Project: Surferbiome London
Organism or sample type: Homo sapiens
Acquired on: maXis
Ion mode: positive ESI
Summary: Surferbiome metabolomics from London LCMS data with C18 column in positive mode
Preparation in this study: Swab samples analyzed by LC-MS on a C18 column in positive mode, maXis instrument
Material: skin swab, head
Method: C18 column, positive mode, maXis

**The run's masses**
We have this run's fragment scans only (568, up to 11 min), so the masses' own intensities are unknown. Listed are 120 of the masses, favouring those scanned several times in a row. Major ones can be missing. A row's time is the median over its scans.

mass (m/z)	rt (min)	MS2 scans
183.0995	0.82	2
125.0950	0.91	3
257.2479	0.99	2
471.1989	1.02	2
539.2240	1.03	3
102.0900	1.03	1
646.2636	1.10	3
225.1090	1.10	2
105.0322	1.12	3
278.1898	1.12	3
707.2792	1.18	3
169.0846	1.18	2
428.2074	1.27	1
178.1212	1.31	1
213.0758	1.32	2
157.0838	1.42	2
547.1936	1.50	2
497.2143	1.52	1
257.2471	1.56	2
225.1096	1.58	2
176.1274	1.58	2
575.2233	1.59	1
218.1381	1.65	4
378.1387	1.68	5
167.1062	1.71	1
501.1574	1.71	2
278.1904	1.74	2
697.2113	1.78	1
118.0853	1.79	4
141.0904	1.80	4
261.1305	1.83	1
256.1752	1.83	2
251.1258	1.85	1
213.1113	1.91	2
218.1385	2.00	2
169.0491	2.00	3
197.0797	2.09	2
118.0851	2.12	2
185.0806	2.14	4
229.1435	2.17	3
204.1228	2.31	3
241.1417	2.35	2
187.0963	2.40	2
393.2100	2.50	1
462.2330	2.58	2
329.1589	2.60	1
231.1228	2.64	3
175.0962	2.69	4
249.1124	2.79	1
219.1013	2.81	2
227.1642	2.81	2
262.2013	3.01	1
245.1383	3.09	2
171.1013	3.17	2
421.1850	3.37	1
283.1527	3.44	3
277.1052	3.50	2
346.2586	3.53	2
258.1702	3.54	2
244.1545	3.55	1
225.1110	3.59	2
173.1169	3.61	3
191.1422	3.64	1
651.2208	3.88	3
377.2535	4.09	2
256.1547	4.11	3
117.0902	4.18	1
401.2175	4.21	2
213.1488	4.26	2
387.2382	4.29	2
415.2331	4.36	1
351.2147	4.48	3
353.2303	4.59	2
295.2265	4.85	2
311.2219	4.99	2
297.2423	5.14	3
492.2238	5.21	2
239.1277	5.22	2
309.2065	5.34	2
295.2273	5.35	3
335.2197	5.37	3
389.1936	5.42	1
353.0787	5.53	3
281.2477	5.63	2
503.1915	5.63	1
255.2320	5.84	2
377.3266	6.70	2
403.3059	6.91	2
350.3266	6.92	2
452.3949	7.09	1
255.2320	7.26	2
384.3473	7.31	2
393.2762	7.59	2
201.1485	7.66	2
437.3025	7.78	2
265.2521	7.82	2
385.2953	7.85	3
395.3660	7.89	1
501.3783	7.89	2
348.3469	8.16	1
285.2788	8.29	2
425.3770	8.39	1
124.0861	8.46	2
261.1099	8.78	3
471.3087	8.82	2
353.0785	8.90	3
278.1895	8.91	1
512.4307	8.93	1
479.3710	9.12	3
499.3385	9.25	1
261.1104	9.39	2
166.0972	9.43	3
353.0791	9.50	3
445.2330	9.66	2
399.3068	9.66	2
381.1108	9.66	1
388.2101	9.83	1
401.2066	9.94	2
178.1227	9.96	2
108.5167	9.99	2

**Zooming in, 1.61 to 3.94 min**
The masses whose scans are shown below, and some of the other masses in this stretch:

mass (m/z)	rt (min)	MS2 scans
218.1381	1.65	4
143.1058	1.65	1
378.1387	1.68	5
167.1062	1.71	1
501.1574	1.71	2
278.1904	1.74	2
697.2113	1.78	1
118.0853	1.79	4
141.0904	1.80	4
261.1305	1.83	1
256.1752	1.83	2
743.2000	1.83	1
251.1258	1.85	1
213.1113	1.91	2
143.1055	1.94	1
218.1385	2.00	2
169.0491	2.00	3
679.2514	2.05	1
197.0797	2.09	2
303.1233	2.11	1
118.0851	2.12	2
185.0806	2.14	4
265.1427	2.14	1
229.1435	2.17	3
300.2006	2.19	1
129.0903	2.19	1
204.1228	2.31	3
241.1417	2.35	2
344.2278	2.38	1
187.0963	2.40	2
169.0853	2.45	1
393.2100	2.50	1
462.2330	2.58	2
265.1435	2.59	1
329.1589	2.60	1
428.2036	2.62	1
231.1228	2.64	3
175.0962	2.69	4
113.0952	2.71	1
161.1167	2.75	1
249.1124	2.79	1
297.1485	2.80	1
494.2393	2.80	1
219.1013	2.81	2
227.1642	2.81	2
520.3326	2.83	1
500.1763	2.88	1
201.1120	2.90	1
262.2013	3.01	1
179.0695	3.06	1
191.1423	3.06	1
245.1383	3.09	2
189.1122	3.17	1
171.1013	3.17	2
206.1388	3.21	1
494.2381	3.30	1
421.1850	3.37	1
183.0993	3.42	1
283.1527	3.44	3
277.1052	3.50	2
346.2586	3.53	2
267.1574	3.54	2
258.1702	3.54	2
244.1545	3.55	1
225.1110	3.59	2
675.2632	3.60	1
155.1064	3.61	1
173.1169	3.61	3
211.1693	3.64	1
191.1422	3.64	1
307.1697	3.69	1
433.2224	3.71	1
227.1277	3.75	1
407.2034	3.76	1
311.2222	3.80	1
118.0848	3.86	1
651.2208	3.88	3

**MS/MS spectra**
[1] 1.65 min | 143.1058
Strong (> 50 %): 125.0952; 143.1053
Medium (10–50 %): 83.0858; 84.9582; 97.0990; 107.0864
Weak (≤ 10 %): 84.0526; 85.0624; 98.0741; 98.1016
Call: Tentative composition C8H15O2+. A better scan would help confirm this.

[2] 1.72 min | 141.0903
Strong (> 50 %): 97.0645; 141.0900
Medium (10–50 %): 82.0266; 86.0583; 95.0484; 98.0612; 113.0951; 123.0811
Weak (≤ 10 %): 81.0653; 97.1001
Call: Ion formula C8H13O2+; adduct and structure open. A better scan would help confirm this.

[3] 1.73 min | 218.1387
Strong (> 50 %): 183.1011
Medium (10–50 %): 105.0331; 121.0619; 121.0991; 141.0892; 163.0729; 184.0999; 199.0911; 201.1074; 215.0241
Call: Ion formula C10H20NO4+; adduct and structure open. Some main peaks are unassigned, so the spectrum may be mixed.

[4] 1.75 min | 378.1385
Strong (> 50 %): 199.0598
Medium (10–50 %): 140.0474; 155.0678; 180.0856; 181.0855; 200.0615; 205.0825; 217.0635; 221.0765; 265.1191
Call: Tentative composition C15H24NO10+. A better scan would help confirm this.

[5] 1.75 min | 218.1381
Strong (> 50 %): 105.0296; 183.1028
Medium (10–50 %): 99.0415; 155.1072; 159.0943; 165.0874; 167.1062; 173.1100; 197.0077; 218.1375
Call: Tentative composition C10H20NO4+. A better scan would help confirm this. Some main peaks are unassigned, so the spectrum may be mixed.

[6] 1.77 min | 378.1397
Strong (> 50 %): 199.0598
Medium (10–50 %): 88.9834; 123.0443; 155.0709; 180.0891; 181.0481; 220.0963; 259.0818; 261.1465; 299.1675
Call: Tentative composition C15H24NO10+.

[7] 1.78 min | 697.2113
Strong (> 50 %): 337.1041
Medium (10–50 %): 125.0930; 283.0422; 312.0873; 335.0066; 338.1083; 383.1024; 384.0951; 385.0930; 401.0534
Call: Candidate ion formulas, none certain: C30H37N2O17+ 0.10.

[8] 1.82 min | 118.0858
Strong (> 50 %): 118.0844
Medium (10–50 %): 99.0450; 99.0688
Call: Tentative composition C5H12NO2+. May be an in-source fragment.

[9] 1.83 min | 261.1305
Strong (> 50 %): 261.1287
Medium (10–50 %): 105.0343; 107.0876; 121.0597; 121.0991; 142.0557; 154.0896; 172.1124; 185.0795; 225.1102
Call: Not annotated.

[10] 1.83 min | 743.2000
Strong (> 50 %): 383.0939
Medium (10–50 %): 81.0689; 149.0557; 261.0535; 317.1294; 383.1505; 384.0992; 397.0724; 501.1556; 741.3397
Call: Tentative composition C30H40NaO20+. Confidence 0.54.
Assigned peaks:
  m/z 397.0724 C15H18NaO11+
  m/z 383.1505 C13H28NaO11+
  m/z 261.0535 C17H9O3+
  m/z 149.0557 C7H10NaO2+
  m/z 81.0689 C6H9+

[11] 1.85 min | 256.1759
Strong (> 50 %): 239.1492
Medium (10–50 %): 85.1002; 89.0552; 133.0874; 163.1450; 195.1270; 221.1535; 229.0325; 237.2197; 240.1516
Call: Precursor loses NH3 to 239.1492. By mass alone: 85.1002 C6H13+.

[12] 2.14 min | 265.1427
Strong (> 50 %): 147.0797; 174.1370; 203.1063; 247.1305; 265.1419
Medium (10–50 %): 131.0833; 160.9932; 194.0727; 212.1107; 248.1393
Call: Tentative composition C15H21O4+. Some main peaks are unassigned, so the spectrum may be mixed.

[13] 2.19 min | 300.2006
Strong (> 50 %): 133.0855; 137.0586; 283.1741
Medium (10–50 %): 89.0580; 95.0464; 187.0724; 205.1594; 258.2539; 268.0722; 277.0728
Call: Tentative composition C12H30NO7+. A better scan would help confirm this. Some main peaks are unassigned, so the spectrum may be mixed.

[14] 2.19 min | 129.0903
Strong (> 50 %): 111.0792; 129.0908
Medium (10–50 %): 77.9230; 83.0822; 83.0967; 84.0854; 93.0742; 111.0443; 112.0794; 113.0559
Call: Tentative composition C7H13O2+. A better scan would help confirm this.

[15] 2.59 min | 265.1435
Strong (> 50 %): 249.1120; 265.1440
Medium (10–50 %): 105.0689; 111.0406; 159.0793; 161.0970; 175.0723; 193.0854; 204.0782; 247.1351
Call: Ion formula C15H21O4+; adduct and structure open. Confidence 0.99.
Chance of each structure for C15H20O4 [M+H]+:
  Michelenolide, C=C1C(=O)OC2C1CCC1(C)OC1CCC1(C)OC21 0.17
  none of these 0.83
Assigned peaks:
  m/z 265.1440 precursor
  m/z 249.1120 C14H17O4+
  m/z 204.0782 C12H12O3+•
  m/z 193.0854 C11H13O3+
  m/z 159.0793 C11H11O+
  m/z 105.0689 C8H9+

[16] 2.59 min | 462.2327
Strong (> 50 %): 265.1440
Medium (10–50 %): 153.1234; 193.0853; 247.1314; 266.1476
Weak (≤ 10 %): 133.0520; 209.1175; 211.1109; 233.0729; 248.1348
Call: Tentative composition C21H36NO10+. Confidence 0.54.
Assigned peaks:
  m/z 265.1440 C18H19NO+•
  m/z 247.1314 C15H19O3+
  m/z 211.1109 C15H15O+
  m/z 209.1175 C12H17O3+
  m/z 193.0853 C11H13O3+

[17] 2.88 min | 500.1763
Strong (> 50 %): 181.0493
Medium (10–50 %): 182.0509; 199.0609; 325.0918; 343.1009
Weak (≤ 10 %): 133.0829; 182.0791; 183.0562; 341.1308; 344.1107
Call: Likely formula C22H26O12 ([M+NH4]+, ion C22H30NO12+). Confidence 0.92.
Chance of each structure for C22H26O12 [M+NH4]+:
  4-Hydroxy-2-methoxyphenol 1-O-(6-O-syringoyl)glucoside, COc1cc(O)ccc1OC1OC(COC(=O)c2cc(OC)c(O)c(OC)c2)C(O)C(O)C1O 0.23
  COc1cc(OC2OC(COC(=O)c3cc(OC)c(O)c(OC)c3)C(O)C(O)C2O)ccc1O 0.12
  none of these 0.65
Assigned peaks:
  m/z 343.1009 C15H19O9+
  m/z 325.0918 C15H17O8+
  m/z 199.0609 C12H9NO2+•
  m/z 181.0493 C9H9O4+

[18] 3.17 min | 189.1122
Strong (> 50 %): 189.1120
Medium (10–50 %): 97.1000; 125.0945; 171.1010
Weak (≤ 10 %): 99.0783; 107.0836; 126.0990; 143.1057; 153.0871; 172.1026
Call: Azelaic acid, C9H16O4, [M+H]+, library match (level 2). SMILES O=C(O)CCCCCCCC(=O)O Lipid shorthand: FA 9:1;O2. Class: Lipids and lipid-like molecules > Fatty Acyls.
Assigned peaks:
  m/z 189.1120 precursor
  m/z 171.1010 C9H15O3+
  m/z 143.1057 C8H15O2+
  m/z 97.1000 C7H13+

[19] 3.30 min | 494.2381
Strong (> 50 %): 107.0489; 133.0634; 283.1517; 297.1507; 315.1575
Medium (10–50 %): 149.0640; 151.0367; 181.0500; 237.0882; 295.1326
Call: Ion formula C25H36NO9+; adduct and structure open. Confidence 0.99.
Assigned peaks:
  m/z 315.1575 C19H23O4+
  m/z 297.1507 C22H19N+•
  m/z 283.1517 C15H23O5+
  m/z 133.0634 C9H9O+
  m/z 107.0489 C7H7O+

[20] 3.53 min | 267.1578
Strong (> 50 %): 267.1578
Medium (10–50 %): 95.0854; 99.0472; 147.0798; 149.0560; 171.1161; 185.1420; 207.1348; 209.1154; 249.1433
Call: Tentative composition C15H23O4+. A better scan would help confirm this.

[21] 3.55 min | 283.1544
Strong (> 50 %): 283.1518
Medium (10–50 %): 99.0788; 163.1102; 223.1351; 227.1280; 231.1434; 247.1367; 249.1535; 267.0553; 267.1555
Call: Tentative composition C15H23O5+. Some main peaks are unassigned, so the spectrum may be mixed.

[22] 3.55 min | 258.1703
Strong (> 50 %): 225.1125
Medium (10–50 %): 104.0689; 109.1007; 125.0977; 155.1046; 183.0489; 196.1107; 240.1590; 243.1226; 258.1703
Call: Tentative composition C13H24NO4+. Some main peaks are unassigned, so the spectrum may be mixed.

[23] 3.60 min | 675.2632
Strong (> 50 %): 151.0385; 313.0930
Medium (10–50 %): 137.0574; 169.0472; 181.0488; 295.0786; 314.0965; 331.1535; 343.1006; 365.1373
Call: Likely formula C34H42O14 ([M+H]+, ion C34H43O14+). Confidence 0.95. Likely class: Lignan glycosides.
Chance of each structure for C34H42O14 [M+H]+:
  COc1cc(CC(CO)C(CO)Cc2ccc(OC3OC(COC(=O)c4ccc(O)c(OC)c4)C(O)C(O)C3O)c(OC)c2)ccc1O 0.48
  none of these 0.52
Assigned peaks:
  m/z 365.1373 C22H21O5+
  m/z 343.1006 C15H19O9+
  m/z 331.1535 C19H23O5+
  m/z 295.0786 C14H15O7+
  m/z 181.0488 C9H9O4+
  m/z 151.0385 C8H7O3+

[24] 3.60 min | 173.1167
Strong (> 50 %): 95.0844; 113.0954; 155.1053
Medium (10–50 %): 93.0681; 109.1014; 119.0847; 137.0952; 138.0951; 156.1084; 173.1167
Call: Ion formula C9H17O3+; adduct and structure open. Confidence 1.00.
Assigned peaks:
  m/z 173.1167 precursor
  m/z 155.1053 C9H15O2+
  m/z 137.0952 C9H13O+
  m/z 119.0847 C9H11+
  m/z 113.0954 C7H13O+
  m/z 109.1014 C8H13+
  m/z 95.0844 C7H11+

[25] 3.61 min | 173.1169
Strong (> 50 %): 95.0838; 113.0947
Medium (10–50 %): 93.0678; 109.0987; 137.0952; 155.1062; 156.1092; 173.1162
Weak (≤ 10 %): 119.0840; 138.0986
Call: Ion formula C9H17O3+; adduct and structure open. A better scan would help confirm this. Some main peaks are unassigned, so the spectrum may be mixed.

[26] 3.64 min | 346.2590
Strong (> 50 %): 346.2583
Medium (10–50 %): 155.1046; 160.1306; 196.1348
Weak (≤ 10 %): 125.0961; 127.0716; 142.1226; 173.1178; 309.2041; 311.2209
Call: Tentative composition C18H36NO5+. A better scan would help confirm this.

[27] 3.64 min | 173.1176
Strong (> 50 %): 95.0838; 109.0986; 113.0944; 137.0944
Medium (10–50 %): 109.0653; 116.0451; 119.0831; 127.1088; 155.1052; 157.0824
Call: Ion formula C9H17O3+; adduct and structure open. A better scan would help confirm this. Some main peaks are unassigned, so the spectrum may be mixed.

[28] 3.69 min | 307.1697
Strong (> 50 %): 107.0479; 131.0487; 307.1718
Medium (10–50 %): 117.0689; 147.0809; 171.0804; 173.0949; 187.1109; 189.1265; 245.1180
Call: Candidate ion formulas, none certain: C21H23O2+ 0.87. If right, neutral C21H22O2, [M+H]+. Under C21H23O2+: fragments: 189.1265 C13H17O+, 187.1109 C13H15O+, 173.0949 C12H13O+, 171.0804 C12H11O+, 131.0487 C9H7O+, 117.0689 C9H9+, 107.0479 C7H7O+.

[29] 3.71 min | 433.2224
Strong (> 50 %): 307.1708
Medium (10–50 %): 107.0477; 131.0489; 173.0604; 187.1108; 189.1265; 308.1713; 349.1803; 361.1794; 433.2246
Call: Not annotated.

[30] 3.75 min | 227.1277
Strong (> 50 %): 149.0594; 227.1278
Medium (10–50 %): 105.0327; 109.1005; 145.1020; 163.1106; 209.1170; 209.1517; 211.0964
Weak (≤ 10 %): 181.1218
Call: Ion formula C12H19O4+; adduct and structure open. Confidence 0.99.
Assigned peaks:
  m/z 227.1278 precursor
  m/z 211.0964 C11H15O4+
  m/z 209.1170 C12H17O3+
  m/z 181.1218 C11H17O2+
  m/z 163.1106 C11H15O+
  m/z 149.0594 C9H9O2+
  m/z 109.1005 C8H13+
  m/z 105.0327 C7H5O+

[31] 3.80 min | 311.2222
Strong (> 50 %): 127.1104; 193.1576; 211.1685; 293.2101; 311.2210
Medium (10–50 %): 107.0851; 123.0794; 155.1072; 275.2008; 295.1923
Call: Ion formula C18H31O4+; adduct and structure open. Confidence 0.99.
Assigned peaks:
  m/z 311.2210 precursor
  m/z 293.2101 C18H29O3+
  m/z 275.2008 C18H27O2+
  m/z 211.1685 C13H23O2+
  m/z 193.1576 C13H21O+
  m/z 127.1104 C8H15O+
  m/z 123.0794 C8H11O+
  m/z 107.0851 C8H11+

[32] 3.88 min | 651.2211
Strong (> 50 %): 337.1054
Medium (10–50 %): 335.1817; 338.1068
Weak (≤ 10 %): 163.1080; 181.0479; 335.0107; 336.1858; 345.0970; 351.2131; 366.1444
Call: Tentative composition C36H36NaO10+. Confidence 0.65.
Assigned peaks:
  m/z 345.0970 C18H17O7+
  m/z 337.1054 C20H17O5+
  m/z 181.0479 C9H9O4+
  m/z 163.1080 C9H16NaO+

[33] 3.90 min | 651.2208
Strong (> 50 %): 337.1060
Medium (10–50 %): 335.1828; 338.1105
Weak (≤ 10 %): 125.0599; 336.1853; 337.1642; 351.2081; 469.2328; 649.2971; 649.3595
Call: Tentative composition C36H36NaO10+. Confidence 0.57.
Assigned peaks:
  m/z 337.1642 C18H25O6+
  m/z 337.1060 C20H17O5+
  m/z 125.0599 C7H9O2+

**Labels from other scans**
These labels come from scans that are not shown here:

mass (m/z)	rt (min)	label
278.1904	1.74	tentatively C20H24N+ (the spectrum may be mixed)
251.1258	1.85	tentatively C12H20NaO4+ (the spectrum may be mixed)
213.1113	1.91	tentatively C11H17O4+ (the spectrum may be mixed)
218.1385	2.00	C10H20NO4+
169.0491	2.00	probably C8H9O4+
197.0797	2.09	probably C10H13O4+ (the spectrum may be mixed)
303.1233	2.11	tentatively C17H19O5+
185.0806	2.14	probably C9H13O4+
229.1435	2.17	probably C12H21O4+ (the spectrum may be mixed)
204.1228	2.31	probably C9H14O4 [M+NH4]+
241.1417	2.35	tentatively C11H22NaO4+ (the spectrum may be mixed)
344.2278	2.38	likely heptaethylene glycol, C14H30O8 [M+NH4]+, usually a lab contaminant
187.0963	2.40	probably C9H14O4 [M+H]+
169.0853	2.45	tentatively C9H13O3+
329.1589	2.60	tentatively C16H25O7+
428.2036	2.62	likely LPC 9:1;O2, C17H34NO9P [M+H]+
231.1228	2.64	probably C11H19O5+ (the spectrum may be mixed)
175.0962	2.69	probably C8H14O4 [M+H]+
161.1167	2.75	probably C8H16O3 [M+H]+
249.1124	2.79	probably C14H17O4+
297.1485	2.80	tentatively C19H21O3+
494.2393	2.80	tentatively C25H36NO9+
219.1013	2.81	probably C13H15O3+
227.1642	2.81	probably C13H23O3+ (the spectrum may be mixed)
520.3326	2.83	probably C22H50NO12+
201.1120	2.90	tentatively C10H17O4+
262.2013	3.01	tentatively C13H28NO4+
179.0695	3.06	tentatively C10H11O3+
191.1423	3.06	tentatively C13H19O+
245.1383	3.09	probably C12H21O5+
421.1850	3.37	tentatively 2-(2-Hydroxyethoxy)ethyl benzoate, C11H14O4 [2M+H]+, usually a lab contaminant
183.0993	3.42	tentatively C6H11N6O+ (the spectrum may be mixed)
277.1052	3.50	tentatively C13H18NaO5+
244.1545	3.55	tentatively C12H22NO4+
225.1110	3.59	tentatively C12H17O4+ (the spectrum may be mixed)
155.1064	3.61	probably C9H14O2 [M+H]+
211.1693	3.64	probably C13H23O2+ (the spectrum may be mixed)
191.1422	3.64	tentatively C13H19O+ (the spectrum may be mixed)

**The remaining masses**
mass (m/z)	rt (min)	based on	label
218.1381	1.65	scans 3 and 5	probably C10H20NO4+ (the spectrum may be mixed)
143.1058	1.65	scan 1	tentatively C8H15O2+
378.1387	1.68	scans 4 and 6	tentatively C15H24NO10+
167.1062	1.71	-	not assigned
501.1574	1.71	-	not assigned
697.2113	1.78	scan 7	not assigned
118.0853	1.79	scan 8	tentatively C5H12NO2+
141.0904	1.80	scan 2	probably C8H13O2+
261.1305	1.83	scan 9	not assigned
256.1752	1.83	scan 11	not assigned
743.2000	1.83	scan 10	tentatively C30H40NaO20+
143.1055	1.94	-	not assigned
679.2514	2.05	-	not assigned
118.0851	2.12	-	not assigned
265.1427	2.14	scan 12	tentatively C15H21O4+ (the spectrum may be mixed)
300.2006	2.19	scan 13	tentatively C12H30NO7+ (the spectrum may be mixed)
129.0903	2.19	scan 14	tentatively C7H13O2+
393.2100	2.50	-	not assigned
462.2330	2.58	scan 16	tentatively C21H36NO10+
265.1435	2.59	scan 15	C15H21O4+
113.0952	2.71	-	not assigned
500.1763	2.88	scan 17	probably C22H26O12 [M+NH4]+
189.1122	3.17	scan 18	putatively Azelaic acid, C9H16O4 [M+H]+
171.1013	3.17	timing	probably [M+H-H2O]+ of the molecule that gives 189.1122 (putatively Azelaic acid)
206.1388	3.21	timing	probably [M+NH4]+ of the molecule that gives 189.1122 (putatively Azelaic acid)
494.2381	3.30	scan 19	C25H36NO9+
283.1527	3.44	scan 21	tentatively C15H23O5+ (the spectrum may be mixed)
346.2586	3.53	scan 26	tentatively C18H36NO5+
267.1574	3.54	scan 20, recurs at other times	tentatively C15H23O4+ (perhaps background, or a peak's tail)
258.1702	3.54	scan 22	tentatively C13H24NO4+ (the spectrum may be mixed)
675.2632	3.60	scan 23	probably C34H42O14 [M+H]+
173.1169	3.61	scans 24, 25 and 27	C9H17O3+
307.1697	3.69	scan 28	not assigned
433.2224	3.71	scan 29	not assigned
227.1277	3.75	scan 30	C12H19O4+
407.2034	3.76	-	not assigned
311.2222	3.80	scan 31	C18H31O4+
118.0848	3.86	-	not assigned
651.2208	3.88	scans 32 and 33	tentatively C36H36NaO10+

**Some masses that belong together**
- At 3.17 min, 3 masses probably come from one molecule, putatively Azelaic acid (C9H16O4): 189.1122 [M+H]+, 206.1388 [M+NH4]+ and 171.1013 [M+H-H2O]+.